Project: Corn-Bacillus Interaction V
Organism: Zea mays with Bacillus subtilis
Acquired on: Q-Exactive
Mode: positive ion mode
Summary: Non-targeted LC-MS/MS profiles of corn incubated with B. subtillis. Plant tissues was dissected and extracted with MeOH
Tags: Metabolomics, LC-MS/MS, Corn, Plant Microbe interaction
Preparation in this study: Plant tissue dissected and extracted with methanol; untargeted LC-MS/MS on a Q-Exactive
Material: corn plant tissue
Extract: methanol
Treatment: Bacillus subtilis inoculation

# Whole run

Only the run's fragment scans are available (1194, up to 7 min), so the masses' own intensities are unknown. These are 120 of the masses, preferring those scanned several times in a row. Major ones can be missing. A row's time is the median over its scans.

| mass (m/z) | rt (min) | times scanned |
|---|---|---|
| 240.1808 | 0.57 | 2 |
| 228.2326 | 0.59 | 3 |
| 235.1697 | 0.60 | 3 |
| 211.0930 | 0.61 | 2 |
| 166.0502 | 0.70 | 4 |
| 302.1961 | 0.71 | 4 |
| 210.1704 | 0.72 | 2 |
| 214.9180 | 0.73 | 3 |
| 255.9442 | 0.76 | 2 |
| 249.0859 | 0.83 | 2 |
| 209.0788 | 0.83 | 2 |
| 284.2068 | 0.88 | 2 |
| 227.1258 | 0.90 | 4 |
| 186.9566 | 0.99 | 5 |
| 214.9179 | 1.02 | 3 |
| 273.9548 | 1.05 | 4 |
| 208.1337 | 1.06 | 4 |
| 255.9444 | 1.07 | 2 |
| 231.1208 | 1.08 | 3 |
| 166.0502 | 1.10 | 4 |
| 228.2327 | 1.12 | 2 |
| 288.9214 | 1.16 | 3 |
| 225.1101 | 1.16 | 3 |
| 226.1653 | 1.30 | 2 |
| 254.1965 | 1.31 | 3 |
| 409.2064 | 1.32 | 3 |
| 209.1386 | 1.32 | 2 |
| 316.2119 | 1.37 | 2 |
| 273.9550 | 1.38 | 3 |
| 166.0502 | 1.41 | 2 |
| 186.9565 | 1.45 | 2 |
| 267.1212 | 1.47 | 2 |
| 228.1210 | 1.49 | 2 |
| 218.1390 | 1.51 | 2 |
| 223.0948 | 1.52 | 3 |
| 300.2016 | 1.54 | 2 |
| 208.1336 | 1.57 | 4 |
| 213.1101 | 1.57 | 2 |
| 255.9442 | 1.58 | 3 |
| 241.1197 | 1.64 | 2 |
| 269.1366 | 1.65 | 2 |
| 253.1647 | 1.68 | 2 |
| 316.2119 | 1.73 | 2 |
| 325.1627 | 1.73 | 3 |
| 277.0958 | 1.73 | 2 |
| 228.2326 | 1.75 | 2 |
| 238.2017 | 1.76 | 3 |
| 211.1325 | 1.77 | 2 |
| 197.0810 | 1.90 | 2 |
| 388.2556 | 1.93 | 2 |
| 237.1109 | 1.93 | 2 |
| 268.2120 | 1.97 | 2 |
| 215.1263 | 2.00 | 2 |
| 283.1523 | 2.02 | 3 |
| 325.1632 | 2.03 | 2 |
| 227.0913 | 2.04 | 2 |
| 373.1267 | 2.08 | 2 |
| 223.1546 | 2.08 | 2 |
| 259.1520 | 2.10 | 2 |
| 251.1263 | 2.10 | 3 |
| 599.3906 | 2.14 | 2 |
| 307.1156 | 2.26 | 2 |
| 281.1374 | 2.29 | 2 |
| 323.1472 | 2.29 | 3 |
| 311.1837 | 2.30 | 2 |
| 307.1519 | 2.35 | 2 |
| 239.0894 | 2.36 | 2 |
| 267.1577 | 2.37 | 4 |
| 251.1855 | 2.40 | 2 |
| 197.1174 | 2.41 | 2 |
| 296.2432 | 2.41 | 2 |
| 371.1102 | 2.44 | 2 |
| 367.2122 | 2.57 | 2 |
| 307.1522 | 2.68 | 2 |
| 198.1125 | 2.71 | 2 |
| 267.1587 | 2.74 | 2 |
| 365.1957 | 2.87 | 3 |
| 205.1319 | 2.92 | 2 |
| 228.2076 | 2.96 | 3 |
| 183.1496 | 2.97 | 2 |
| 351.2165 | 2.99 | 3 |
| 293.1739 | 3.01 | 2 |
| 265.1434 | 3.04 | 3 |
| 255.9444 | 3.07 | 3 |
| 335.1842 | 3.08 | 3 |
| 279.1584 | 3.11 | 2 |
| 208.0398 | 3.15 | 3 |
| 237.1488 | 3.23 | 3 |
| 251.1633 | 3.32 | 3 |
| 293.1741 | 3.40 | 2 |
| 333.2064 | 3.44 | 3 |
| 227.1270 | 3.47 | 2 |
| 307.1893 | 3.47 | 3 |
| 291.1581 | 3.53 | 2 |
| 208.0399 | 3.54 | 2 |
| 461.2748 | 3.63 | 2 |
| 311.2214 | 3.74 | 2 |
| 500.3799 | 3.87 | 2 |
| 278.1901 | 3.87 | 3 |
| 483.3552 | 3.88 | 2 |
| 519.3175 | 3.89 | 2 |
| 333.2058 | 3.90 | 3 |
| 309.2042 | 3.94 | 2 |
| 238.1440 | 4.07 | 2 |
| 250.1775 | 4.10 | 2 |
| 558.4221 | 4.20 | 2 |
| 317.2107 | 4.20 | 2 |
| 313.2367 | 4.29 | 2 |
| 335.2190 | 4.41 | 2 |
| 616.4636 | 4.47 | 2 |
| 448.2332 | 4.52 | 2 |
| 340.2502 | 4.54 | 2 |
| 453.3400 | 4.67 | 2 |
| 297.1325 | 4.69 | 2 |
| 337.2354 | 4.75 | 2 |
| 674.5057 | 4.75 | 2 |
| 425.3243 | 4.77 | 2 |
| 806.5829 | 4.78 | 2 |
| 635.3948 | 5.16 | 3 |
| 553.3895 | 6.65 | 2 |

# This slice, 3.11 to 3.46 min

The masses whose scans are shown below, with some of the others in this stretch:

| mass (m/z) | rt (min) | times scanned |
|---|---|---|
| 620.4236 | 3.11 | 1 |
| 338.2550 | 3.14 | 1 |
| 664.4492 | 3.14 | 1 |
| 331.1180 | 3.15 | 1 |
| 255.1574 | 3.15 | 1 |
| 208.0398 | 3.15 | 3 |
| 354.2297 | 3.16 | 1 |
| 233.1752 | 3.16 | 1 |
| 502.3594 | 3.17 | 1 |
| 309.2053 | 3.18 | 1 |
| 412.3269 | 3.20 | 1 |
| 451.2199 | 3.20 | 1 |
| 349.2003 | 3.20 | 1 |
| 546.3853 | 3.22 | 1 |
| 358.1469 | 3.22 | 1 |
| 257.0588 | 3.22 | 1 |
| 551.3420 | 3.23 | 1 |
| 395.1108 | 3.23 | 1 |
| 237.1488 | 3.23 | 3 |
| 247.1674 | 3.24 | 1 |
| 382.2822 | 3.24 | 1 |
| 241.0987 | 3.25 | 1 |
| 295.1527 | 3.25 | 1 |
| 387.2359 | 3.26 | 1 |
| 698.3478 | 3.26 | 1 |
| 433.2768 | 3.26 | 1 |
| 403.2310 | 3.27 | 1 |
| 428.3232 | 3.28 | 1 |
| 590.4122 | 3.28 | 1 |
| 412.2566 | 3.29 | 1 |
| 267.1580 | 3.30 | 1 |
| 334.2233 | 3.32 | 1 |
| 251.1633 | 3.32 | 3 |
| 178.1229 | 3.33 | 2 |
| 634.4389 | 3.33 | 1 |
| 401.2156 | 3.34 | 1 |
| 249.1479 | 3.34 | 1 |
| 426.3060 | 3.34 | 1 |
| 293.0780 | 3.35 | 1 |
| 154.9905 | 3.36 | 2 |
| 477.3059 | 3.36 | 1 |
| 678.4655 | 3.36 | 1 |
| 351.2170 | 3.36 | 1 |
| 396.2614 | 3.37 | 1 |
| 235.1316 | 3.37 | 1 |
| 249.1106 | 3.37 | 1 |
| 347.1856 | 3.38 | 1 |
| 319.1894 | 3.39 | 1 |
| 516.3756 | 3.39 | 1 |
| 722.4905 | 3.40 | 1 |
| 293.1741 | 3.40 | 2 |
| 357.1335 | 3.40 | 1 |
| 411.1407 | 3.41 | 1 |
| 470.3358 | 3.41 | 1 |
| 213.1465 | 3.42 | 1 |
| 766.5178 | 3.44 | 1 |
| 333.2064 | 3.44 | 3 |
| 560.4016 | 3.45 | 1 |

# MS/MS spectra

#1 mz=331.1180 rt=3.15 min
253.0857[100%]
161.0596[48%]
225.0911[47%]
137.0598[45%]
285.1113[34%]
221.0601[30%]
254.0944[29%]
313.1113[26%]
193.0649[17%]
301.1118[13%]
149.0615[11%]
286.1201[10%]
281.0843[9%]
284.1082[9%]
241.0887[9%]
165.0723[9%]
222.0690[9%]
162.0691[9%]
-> Ion C18H19O6+, likely [M+H]+ of C18H18O6; structure open.
Peak formulas, by exact mass:
- 137.0598 = C8H9O2+ loss of C10H10O4
- 161.0596 = C10H9O2+ loss of C8H10O4
- 193.0649 = C14H9O+ loss of C4H10O5
- 221.0601 = C15H9O2+
- 225.0911 = C15H13O2+ loss of C3H6O4
- 253.0857 = C16H13O3+ loss of C2H6O3
- 285.1113 = C17H17O4+ loss of CH2O2
Chance of each structure for C18H18O6 [M+H]+:
- Ficusal, COc1cc(C2Oc3c(OC)cc(C=O)cc3C2CO)ccc1O 34%
- COc1cc(O)cc(C2Oc3c(OC)cc(C=O)cc3C2CO)c1 5%
- 3,4-bis(4-hydroxy-3-methoxyphenyl)oxolan-2-one, COc1cc(C2COC(=O)C2c2ccc(O)c(OC)c2)ccc1O 5%
- none of these 56%

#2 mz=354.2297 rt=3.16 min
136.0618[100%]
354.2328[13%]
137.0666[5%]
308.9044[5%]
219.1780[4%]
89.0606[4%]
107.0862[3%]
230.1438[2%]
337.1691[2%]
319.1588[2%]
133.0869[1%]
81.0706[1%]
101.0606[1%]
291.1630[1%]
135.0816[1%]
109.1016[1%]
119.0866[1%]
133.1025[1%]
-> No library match. Tentative formulas, best first: C19H32NO5+, score 0.31.

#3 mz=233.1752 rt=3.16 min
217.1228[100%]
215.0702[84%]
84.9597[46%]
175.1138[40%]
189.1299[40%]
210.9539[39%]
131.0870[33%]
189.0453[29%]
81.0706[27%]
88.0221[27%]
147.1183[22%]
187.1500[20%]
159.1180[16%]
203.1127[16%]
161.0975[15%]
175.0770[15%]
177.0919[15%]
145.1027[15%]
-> Best ion formula, uncertain: C12H25O4+. This spectrum alone may not be enough to confirm it. Some main peaks are unassigned, so the spectrum may be mixed.

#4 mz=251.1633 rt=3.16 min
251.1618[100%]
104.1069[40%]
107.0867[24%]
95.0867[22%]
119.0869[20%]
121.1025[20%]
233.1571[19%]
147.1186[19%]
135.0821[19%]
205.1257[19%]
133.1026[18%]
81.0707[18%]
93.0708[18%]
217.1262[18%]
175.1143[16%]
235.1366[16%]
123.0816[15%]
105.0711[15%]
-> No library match. Formula: undetermined. By mass alone: 123.0816 C8H11O+, 107.0867 C8H11+, 104.1069 C5H14NO+, 95.0867 C7H11+, 93.0708 C7H9+, 81.0707 C6H9+. Often a marker: 104.1069 (choline); isomers are possible.

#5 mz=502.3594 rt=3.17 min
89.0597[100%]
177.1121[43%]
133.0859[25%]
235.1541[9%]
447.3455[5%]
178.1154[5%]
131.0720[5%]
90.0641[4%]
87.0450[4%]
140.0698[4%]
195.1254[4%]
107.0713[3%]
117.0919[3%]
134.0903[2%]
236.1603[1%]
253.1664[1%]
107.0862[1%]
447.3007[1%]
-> Ion C23H52NO10+, likely [M+NH4]+ of C23H48O10; structure open. Class: Organooxygen compounds.
Peak formulas, by exact mass:
- 87.0450 = C4H7O2+
- 89.0597 = C4H9O2+
- 133.0859 = C6H13O3+
- 177.1121 = C8H17O4+
- 235.1541 = C11H23O5+
Chance of each structure for C23H48O10 [M+NH4]+:
- CC(CO)OCC(C)OCC(C)OCC(C)OCC(C)OCCOCCOCCOCCO (in silico) 9%
- CC(O)COC(C)COC(C)COC(C)COC(C)COCCOCCOCCOCCO (in silico) 8%
- none of these 83%

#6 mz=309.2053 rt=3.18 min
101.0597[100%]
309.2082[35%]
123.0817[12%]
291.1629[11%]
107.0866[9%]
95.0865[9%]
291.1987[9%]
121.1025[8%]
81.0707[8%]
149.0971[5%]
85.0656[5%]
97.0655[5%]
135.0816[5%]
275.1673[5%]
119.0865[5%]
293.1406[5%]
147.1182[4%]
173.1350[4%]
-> Best ion formula, uncertain: C18H29O4+. This scan alone may not settle the call.
Peak formulas, by exact mass:
- 81.0707 = C6H9+
- 85.0656 = C5H9O+
- 95.0865 = C7H11+
- 97.0655 = C6H9O+
- 101.0597 = C5H9O2+
- 107.0866 = C8H11+
- 119.0865 = C9H11+ loss of C9H18O4
- 121.1025 = C9H13+ loss of C9H16O4
- 123.0817 = C8H11O+ loss of C10H18O3
- 135.0816 = C9H11O+ loss of C9H18O3
- 147.1182 = C11H15+ loss of C7H14O4
- 149.0971 = C10H13O+ loss of C8H16O3
- 309.2082 = C18H29O4+ (precursor)

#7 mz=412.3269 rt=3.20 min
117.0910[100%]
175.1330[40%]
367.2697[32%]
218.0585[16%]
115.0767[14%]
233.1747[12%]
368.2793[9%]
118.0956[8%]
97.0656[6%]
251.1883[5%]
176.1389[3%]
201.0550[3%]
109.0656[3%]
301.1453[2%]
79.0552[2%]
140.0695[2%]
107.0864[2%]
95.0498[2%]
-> Best ion formula, uncertain: C20H46NO7+.
Peak formulas, by exact mass:
- 97.0656 = C6H9O+
- 115.0767 = C6H11O2+
- 117.0910 = C6H13O2+
- 175.1330 = C9H19O3+
- 367.2697 = C18H39O7+ loss of C2H7N
Chance of each structure for C20H42O7 [M+NH4]+:
- CCOCC(C)OCC(C)OCC(C)OCC(C)OCC(C)OCC(C)O 32%
- CCOC(C)COC(C)COC(C)COC(C)COC(C)COC(C)CO 15%
- none of these 53%

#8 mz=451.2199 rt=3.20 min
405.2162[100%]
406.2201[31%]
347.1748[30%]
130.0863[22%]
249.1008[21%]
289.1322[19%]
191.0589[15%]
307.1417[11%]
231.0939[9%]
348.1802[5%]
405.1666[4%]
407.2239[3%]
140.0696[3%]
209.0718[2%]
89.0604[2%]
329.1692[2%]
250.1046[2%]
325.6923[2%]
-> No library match. Tentative formulas, best first: C21H31N4O7+, score 0.15. Losses from the precursor: CH2O2 to 405.2162.

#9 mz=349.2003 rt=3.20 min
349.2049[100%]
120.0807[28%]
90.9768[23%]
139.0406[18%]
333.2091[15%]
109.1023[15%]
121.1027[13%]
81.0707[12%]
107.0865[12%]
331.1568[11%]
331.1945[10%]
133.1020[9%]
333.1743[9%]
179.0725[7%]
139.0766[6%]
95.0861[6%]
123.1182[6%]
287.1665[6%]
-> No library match. Formula: undetermined. By mass alone: 139.0766 C8H11O2+, 133.1020 C10H13+, 120.0807 C8H10N+, 109.1023 C8H13+, 107.0865 C8H11+, 95.0861 C7H11+, 81.0707 C6H9+. Often a marker: 120.0807 (phenylalanine immonium); isomers are possible.

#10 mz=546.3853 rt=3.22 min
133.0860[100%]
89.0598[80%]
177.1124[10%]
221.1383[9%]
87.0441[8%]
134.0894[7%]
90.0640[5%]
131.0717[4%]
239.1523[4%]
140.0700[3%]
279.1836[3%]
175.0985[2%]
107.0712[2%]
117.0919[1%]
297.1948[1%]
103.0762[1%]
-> Ion C25H56NO11+, likely [M+NH4]+ of C25H52O11; structure open. Class: Organooxygen compounds.
Peak formulas, by exact mass:
- 87.0441 = C4H7O2+
- 89.0598 = C4H9O2+
- 133.0860 = C6H13O3+
- 177.1124 = C8H17O4+
- 221.1383 = C10H21O5+
Chance of each structure for C25H52O11 [M+NH4]+:
- CC(CO)OCC(C)OCC(C)OCC(C)OCC(C)OCCOCCOCCOCCOCCO (in silico) 11%
- CC(O)COC(C)COC(C)COC(C)COC(C)COCCOCCOCCOCCOCCO (in silico) 5%
- none of these 84%

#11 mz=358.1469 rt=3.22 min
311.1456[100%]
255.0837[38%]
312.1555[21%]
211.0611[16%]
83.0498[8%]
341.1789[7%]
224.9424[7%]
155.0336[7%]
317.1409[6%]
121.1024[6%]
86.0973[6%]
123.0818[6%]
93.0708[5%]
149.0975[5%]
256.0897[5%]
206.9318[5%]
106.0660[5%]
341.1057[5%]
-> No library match. Formula: undetermined. By mass alone: 123.0818 C8H11O+, 121.1024 C9H13+, 93.0708 C7H9+, 86.0973 C5H12N+.

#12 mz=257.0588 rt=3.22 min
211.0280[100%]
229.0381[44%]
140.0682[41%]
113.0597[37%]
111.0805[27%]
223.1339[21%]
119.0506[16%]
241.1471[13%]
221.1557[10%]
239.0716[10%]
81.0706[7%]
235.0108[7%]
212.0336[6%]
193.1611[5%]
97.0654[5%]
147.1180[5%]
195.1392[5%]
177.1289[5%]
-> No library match. Formula: undetermined. By mass alone: 81.0706 C6H9+.

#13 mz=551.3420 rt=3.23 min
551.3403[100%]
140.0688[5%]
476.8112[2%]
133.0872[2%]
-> Elutes with scan 10, and together they fit one molecule, C25H52O11, as [M+NH4]+ there and [M+Na]+ here. That would make the ion C25H52NaO11+.

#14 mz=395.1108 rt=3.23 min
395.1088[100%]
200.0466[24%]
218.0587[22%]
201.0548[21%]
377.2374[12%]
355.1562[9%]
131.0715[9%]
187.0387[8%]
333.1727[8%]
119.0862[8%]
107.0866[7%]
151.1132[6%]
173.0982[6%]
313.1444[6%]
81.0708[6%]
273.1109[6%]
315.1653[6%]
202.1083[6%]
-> Best ion formula, uncertain: C20H20NaO7+.
Peak formulas, by exact mass:
- 81.0708 = C6H9+
- 107.0866 = C8H11+
- 119.0862 = C9H11+
- 131.0715 = C6H11O3+
- 187.0387 = C11H7O3+
- 201.0548 = C12H9O3+ loss of C8H11NaO4
- 395.1088 = C20H20NaO7+ (precursor)

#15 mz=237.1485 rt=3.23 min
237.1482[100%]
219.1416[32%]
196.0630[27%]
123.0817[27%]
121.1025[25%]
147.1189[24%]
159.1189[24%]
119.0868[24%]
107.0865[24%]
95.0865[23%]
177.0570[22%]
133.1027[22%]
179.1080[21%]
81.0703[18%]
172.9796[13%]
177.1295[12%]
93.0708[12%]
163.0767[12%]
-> Best ion formula, uncertain: C14H21O3+. This scan alone may not settle the call.
Peak formulas, by exact mass:
- 81.0703 = C6H9+ loss of C8H12O3
- 93.0708 = C7H9+ loss of C7H12O3
- 95.0865 = C7H11+ loss of C7H10O3
- 107.0865 = C8H11+ loss of C6H10O3
- 119.0868 = C9H11+ loss of C5H10O3
- 121.1025 = C9H13+ loss of C5H8O3
- 123.0817 = C8H11O+ loss of C6H10O2
- 163.0767 = C10H11O2+ loss of C4H10O
- 179.1080 = C11H15O2+ loss of C3H6O
- 237.1482 = C14H21O3+ (precursor)

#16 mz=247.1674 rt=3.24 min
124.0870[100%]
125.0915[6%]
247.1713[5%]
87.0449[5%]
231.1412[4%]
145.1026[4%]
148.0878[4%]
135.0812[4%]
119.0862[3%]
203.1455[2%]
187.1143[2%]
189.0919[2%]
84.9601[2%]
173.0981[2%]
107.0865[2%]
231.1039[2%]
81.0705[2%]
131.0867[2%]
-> Best ion formula, uncertain: C12H19N6+. This scan alone may not settle the call.
Peak formulas, by exact mass:
- 124.0870 = C6H10N3+ loss of C6H9N3

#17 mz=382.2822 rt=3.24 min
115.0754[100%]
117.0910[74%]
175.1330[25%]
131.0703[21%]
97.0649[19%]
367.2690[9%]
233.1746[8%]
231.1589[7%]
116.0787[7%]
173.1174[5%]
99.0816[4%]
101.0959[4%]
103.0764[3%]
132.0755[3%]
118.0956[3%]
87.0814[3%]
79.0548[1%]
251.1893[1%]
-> Ion C18H40NO7+, likely [M+NH4]+ of C18H36O7; structure open. Class: Organooxygen compounds.
Peak formulas, by exact mass:
- 97.0649 = C6H9O+
- 99.0816 = C6H11O+
- 115.0754 = C6H11O2+
- 117.0910 = C6H13O2+
- 131.0703 = C6H11O3+
- 173.1174 = C9H17O3+
- 175.1330 = C9H19O3+
- 233.1746 = C12H25O4+ loss of C6H15NO3
Chance of each structure for C18H36O7 [M+NH4]+:
- CC(O)COC(C)COC(C)COC(C)COC(C)COCC1CO1 (in silico) 7%
- CC(O)COC(C)COCC(C)OCC(C)OCC1COC(C)(C)O1 4%
- CC(=O)COCC(C)OCC(C)OCC(C)OCC(C)OCC(C)O (in silico) 3%
- none of these 86%

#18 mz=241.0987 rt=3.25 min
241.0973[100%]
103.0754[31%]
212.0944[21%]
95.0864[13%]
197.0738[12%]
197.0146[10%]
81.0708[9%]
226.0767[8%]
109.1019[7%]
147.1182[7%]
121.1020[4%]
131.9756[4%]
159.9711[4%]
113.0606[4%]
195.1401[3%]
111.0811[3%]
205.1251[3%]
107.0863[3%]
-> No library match. Tentative formulas, best first: C14H13N2O2+, score 0.31. By mass alone: 121.1020 C9H13+, 113.0606 C6H9O2+, 109.1019 C8H13+, 107.0863 C8H11+, 95.0864 C7H11+, 81.0708 C6H9+.

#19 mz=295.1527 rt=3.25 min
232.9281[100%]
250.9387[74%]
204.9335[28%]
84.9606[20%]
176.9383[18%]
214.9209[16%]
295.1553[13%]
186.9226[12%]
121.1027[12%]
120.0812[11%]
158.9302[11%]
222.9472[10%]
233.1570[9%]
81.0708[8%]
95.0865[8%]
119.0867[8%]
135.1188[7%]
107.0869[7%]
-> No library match. Formula: undetermined. By mass alone: 120.0812 C8H10N+, 119.0867 C9H11+, 95.0865 C7H11+, 81.0708 C6H9+.

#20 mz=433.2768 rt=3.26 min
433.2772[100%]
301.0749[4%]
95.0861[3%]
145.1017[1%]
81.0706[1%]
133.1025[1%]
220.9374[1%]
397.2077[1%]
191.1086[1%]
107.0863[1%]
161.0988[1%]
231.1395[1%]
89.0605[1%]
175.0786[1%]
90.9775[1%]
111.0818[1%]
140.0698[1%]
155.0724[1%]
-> Ion formula C20H42NaO8+; adduct and structure open. This ion alone may not settle the call.

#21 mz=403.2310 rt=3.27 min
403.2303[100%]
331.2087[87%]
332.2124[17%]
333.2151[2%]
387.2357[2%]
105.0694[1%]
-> Ion C18H36NaO8+, likely [M+Na]+ of C18H36O8; structure open.
Peak formulas, by exact mass:
- 331.2087 = C15H32NaO6+ loss of C3H4O2
- 403.2303 = C18H36NaO8+ (precursor)

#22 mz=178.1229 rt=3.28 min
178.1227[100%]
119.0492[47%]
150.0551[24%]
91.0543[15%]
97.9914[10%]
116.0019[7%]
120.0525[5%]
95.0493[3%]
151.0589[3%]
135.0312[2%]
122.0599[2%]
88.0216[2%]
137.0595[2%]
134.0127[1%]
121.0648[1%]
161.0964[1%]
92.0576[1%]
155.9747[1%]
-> Ion formula C11H16NO+; adduct and structure open.
Peak formulas, by exact mass:
- 91.0543 = C7H7+ loss of C4H9NO
- 95.0493 = C6H7O+ loss of C5H9N
- 119.0492 = C8H7O+ loss of C3H9N
- 122.0599 = C7H8NO+ loss of C4H8
- 178.1227 = C11H16NO+ (precursor)

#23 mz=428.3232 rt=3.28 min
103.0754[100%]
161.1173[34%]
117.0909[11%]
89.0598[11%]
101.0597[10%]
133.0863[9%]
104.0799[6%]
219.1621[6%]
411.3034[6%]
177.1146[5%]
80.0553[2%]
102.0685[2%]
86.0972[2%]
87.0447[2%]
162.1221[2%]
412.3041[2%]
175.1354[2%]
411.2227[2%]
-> Ion C20H46NO8+, likely [M+NH4]+ of C20H42O8; structure open. Class: Glycerolipids.
Peak formulas, by exact mass:
- 89.0598 = C4H9O2+
- 101.0597 = C5H9O2+
- 103.0754 = C5H11O2+
- 117.0909 = C6H13O2+
- 133.0863 = C6H13O3+
- 161.1173 = C8H17O3+

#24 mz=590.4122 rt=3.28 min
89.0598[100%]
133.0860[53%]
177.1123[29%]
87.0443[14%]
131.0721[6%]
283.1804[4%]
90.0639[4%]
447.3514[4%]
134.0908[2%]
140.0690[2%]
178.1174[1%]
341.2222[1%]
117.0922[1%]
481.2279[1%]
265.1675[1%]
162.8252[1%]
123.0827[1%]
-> Ion C27H60NO12+, likely [M+NH4]+ of C27H56O12; structure open. Class: Organooxygen compounds.
Peak formulas, by exact mass:
- 87.0443 = C4H7O2+
- 89.0598 = C4H9O2+
- 133.0860 = C6H13O3+
- 177.1123 = C8H17O4+
Chance of each structure for C27H56O12 [M+NH4]+:
- CC(CO)OCC(C)OCC(C)OCC(C)OCC(C)OCCOCCOCCOCCOCCOCCO (in silico) 13%
- CCC(C)COCCOCCOCCOCCOCCOCCOCCOCCOCCOCCOCCO 7%
- CCCCCOCCOCCOCCOCCOCCOCCOCCOCCOCCOCCOCCO 3%
- none of these 77%

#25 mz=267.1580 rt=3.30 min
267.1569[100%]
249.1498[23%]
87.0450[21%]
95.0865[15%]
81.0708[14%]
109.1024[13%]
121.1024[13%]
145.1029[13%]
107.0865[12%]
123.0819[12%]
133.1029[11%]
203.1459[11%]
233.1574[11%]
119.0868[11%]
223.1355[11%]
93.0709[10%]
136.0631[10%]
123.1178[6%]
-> Ion formula C15H23O4+; adduct and structure open.
Peak formulas, by exact mass:
- 81.0708 = C6H9+ loss of C9H14O4
- 87.0450 = C4H7O2+ loss of C11H16O2
- 93.0709 = C7H9+ loss of C8H14O4
- 95.0865 = C7H11+ loss of C8H12O4
- 107.0865 = C8H11+ loss of C7H12O4
- 109.1024 = C8H13+ loss of C7H10O4
- 119.0868 = C9H11+ loss of C6H12O4
- 121.1024 = C9H13+ loss of C6H10O4
- 123.1178 = C9H15+ loss of C6H8O4
- 249.1498 = C15H21O3+ loss of H2O
- 267.1569 = C15H23O4+ (precursor)

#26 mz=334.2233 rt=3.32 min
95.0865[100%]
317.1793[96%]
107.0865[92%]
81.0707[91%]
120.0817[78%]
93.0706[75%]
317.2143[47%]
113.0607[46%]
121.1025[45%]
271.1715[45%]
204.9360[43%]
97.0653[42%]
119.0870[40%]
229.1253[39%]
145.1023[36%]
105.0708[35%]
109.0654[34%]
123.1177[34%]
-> Best ion formula, uncertain: C16H32NO6+. This spectrum alone may not be enough to confirm it.
Peak formulas, by exact mass:
- 81.0707 = C6H9+
- 93.0706 = C7H9+
- 95.0865 = C7H11+
- 97.0653 = C6H9O+
- 105.0708 = C8H9+
- 107.0865 = C8H11+
- 109.0654 = C7H9O+
- 113.0607 = C6H9O2+
- 120.0817 = C8H10N+
- 121.1025 = C9H13+
- 123.1177 = C9H15+
- 145.1023 = C11H13+

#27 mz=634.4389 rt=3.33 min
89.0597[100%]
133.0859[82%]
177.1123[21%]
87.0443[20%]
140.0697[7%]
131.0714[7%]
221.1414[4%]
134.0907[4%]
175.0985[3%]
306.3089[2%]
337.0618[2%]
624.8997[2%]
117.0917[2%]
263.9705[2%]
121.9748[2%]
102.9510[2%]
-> Best ion formula, uncertain: C29H64NO13+.
Peak formulas, by exact mass:
- 87.0443 = C4H7O2+
- 89.0597 = C4H9O2+
- 131.0714 = C6H11O3+
- 133.0859 = C6H13O3+
- 177.1123 = C8H17O4+
Chance of each structure for C29H60O13 [M+NH4]+:
- CC(CO)OCC(C)OCC(C)OCC(C)OCC(C)OCCOCCOCCOCCOCCOCCOCCO (in silico) 13%
- CCC(C)COCCOCCOCCOCCOCCOCCOCCOCCOCCOCCOCCOCCO 4%
- none of these 83%

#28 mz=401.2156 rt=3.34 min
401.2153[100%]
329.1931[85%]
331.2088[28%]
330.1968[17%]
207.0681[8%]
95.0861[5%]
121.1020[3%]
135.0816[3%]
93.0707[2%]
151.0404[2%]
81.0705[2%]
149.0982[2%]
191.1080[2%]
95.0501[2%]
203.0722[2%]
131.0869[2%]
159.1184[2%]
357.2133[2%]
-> Best ion formula, uncertain: C18H34NaO8+.
Peak formulas, by exact mass:
- 95.0861 = C7H11+
- 329.1931 = C15H30NaO6+ loss of C3H4O2
- 331.2088 = C15H32NaO6+ loss of C3H2O2
- 401.2153 = C18H34NaO8+ (precursor)

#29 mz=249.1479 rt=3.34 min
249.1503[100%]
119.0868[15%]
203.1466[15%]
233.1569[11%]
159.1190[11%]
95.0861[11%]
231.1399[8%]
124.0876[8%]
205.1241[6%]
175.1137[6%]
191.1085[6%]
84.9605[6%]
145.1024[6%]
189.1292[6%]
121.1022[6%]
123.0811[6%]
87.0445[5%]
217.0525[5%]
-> Ion C15H21O3+, likely [M+H]+ of C15H20O3; structure open.
Peak formulas, by exact mass:
- 87.0445 = C4H7O2+ loss of C11H14O
- 95.0861 = C7H11+ loss of C8H10O3
- 119.0868 = C9H11+ loss of C6H10O3
- 121.1022 = C9H13+ loss of C6H8O3
- 123.0811 = C8H11O+ loss of C7H10O2
- 145.1024 = C11H13+ loss of C4H8O3
- 231.1399 = C15H19O2+ loss of H2O
- 249.1503 = C15H21O3+ (precursor)

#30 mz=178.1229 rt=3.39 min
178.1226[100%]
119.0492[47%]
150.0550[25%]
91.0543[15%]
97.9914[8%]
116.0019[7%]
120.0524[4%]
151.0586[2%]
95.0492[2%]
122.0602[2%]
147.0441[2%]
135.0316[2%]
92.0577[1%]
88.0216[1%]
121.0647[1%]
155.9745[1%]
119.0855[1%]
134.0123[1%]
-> Ion formula C11H16NO+; adduct and structure open.
Peak formulas, by exact mass:
- 91.0543 = C7H7+ loss of C4H9NO
- 95.0492 = C6H7O+ loss of C5H9N
- 119.0492 = C8H7O+ loss of C3H9N
- 122.0602 = C7H8NO+ loss of C4H8
- 178.1226 = C11H16NO+ (precursor)

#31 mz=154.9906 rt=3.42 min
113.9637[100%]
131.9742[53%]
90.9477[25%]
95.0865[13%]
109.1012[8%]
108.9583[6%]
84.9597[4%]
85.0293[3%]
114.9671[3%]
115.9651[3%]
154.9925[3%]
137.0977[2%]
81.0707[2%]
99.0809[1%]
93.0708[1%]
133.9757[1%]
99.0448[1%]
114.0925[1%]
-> Probably not a sample metabolite as such: iron adduct ion, FeC4H7N2O+.

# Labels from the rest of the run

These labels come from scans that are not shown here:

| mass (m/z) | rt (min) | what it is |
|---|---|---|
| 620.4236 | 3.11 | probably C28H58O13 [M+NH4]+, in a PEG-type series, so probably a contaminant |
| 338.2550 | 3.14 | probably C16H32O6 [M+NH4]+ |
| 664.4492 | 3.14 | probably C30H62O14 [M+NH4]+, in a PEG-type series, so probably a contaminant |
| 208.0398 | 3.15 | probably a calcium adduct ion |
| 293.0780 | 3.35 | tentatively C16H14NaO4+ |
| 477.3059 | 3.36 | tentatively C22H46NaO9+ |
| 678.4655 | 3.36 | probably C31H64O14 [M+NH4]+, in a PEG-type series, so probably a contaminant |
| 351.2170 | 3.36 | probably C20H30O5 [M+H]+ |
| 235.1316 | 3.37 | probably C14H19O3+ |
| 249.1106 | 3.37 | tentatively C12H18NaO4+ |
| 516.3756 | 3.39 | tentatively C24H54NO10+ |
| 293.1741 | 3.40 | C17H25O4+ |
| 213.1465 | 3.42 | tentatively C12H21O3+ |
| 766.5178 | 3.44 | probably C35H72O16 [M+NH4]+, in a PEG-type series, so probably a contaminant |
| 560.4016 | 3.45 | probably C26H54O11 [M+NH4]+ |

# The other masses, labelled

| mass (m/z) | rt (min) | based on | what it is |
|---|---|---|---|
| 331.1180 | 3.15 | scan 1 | probably C18H18O6 [M+H]+ |
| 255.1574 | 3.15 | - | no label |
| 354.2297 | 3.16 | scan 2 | no label |
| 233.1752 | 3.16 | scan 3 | tentatively C12H25O4+ (the spectrum may be mixed) |
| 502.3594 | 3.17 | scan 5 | probably C23H48O10 [M+NH4]+, in a PEG-type series, so probably a contaminant |
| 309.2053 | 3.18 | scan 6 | tentatively C18H29O4+ |
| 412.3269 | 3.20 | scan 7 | tentatively C20H46NO7+ |
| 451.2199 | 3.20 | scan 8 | no label |
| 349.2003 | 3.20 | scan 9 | no label |
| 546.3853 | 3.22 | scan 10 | probably C25H52O11 [M+NH4]+, in a PEG-type series, so probably a contaminant |
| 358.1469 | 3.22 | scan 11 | no label |
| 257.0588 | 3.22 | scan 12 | no label |
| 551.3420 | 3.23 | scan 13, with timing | probably [M+Na]+ of the molecule that gives 546.3853 (C25H52O11), in a PEG-type series, so probably a contaminant |
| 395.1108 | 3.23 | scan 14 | tentatively C20H20NaO7+ |
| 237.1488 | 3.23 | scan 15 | tentatively C14H21O3+ |
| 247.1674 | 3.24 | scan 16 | tentatively C12H19N6+ |
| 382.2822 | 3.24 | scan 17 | probably C18H36O7 [M+NH4]+ |
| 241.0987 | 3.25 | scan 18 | no label |
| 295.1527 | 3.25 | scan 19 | no label |
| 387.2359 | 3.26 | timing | probably [M+Na]+ of the molecule that gives 382.2822 (C18H36O7) |
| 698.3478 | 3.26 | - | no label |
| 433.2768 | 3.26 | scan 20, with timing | probably [M+Na]+ of the molecule that gives 428.3232 (C20H42O8) |
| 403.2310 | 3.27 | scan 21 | probably C18H36O8 [M+Na]+ |
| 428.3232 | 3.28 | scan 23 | probably C20H42O8 [M+NH4]+ |
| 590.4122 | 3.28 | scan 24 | probably C27H56O12 [M+NH4]+, in a PEG-type series, so probably a contaminant |
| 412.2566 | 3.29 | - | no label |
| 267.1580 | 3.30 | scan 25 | C15H23O4+ |
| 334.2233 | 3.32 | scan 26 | tentatively C16H32NO6+ |
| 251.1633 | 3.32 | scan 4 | no label |
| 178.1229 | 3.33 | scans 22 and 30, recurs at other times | C11H16NO+ (perhaps background, or a peak's tail) |
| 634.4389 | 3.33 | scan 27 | tentatively C29H64NO13+, in a PEG-type series, so probably a contaminant |
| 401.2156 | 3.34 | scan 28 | tentatively C18H34NaO8+ |
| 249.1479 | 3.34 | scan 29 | probably C15H20O3 [M+H]+ |
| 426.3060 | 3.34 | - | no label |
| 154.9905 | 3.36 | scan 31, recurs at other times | probably an iron adduct ion (perhaps background, or a peak's tail) |
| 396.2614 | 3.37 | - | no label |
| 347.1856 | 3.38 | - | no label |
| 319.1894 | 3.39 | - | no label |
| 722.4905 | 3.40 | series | likely a PEG-type polymer or detergent, in a series with steps of C2H4O |
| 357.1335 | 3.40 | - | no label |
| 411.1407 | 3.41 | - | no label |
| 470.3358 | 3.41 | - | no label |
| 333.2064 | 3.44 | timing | probably [M+H-H2O]+ of the molecule that gives 351.2170 (C20H30O5) |

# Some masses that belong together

- At 3.22 min, 2 masses probably come from one molecule, C25H52O11, in a PEG-type series, so probably a contaminant: 546.3853 [M+NH4]+ and 551.3420 [M+Na]+.
- At 3.24 min, 2 masses probably come from one molecule, C18H36O7: 382.2822 [M+NH4]+ and 387.2359 [M+Na]+.
- At 3.28 min, 2 masses probably come from one molecule, C20H42O8: 428.3232 [M+NH4]+ and 433.2768 [M+Na]+.
- At 3.36 min, 2 masses probably come from one molecule, C20H30O5: 351.2170 [M+H]+ and 333.2064 [M+H-H2O]+.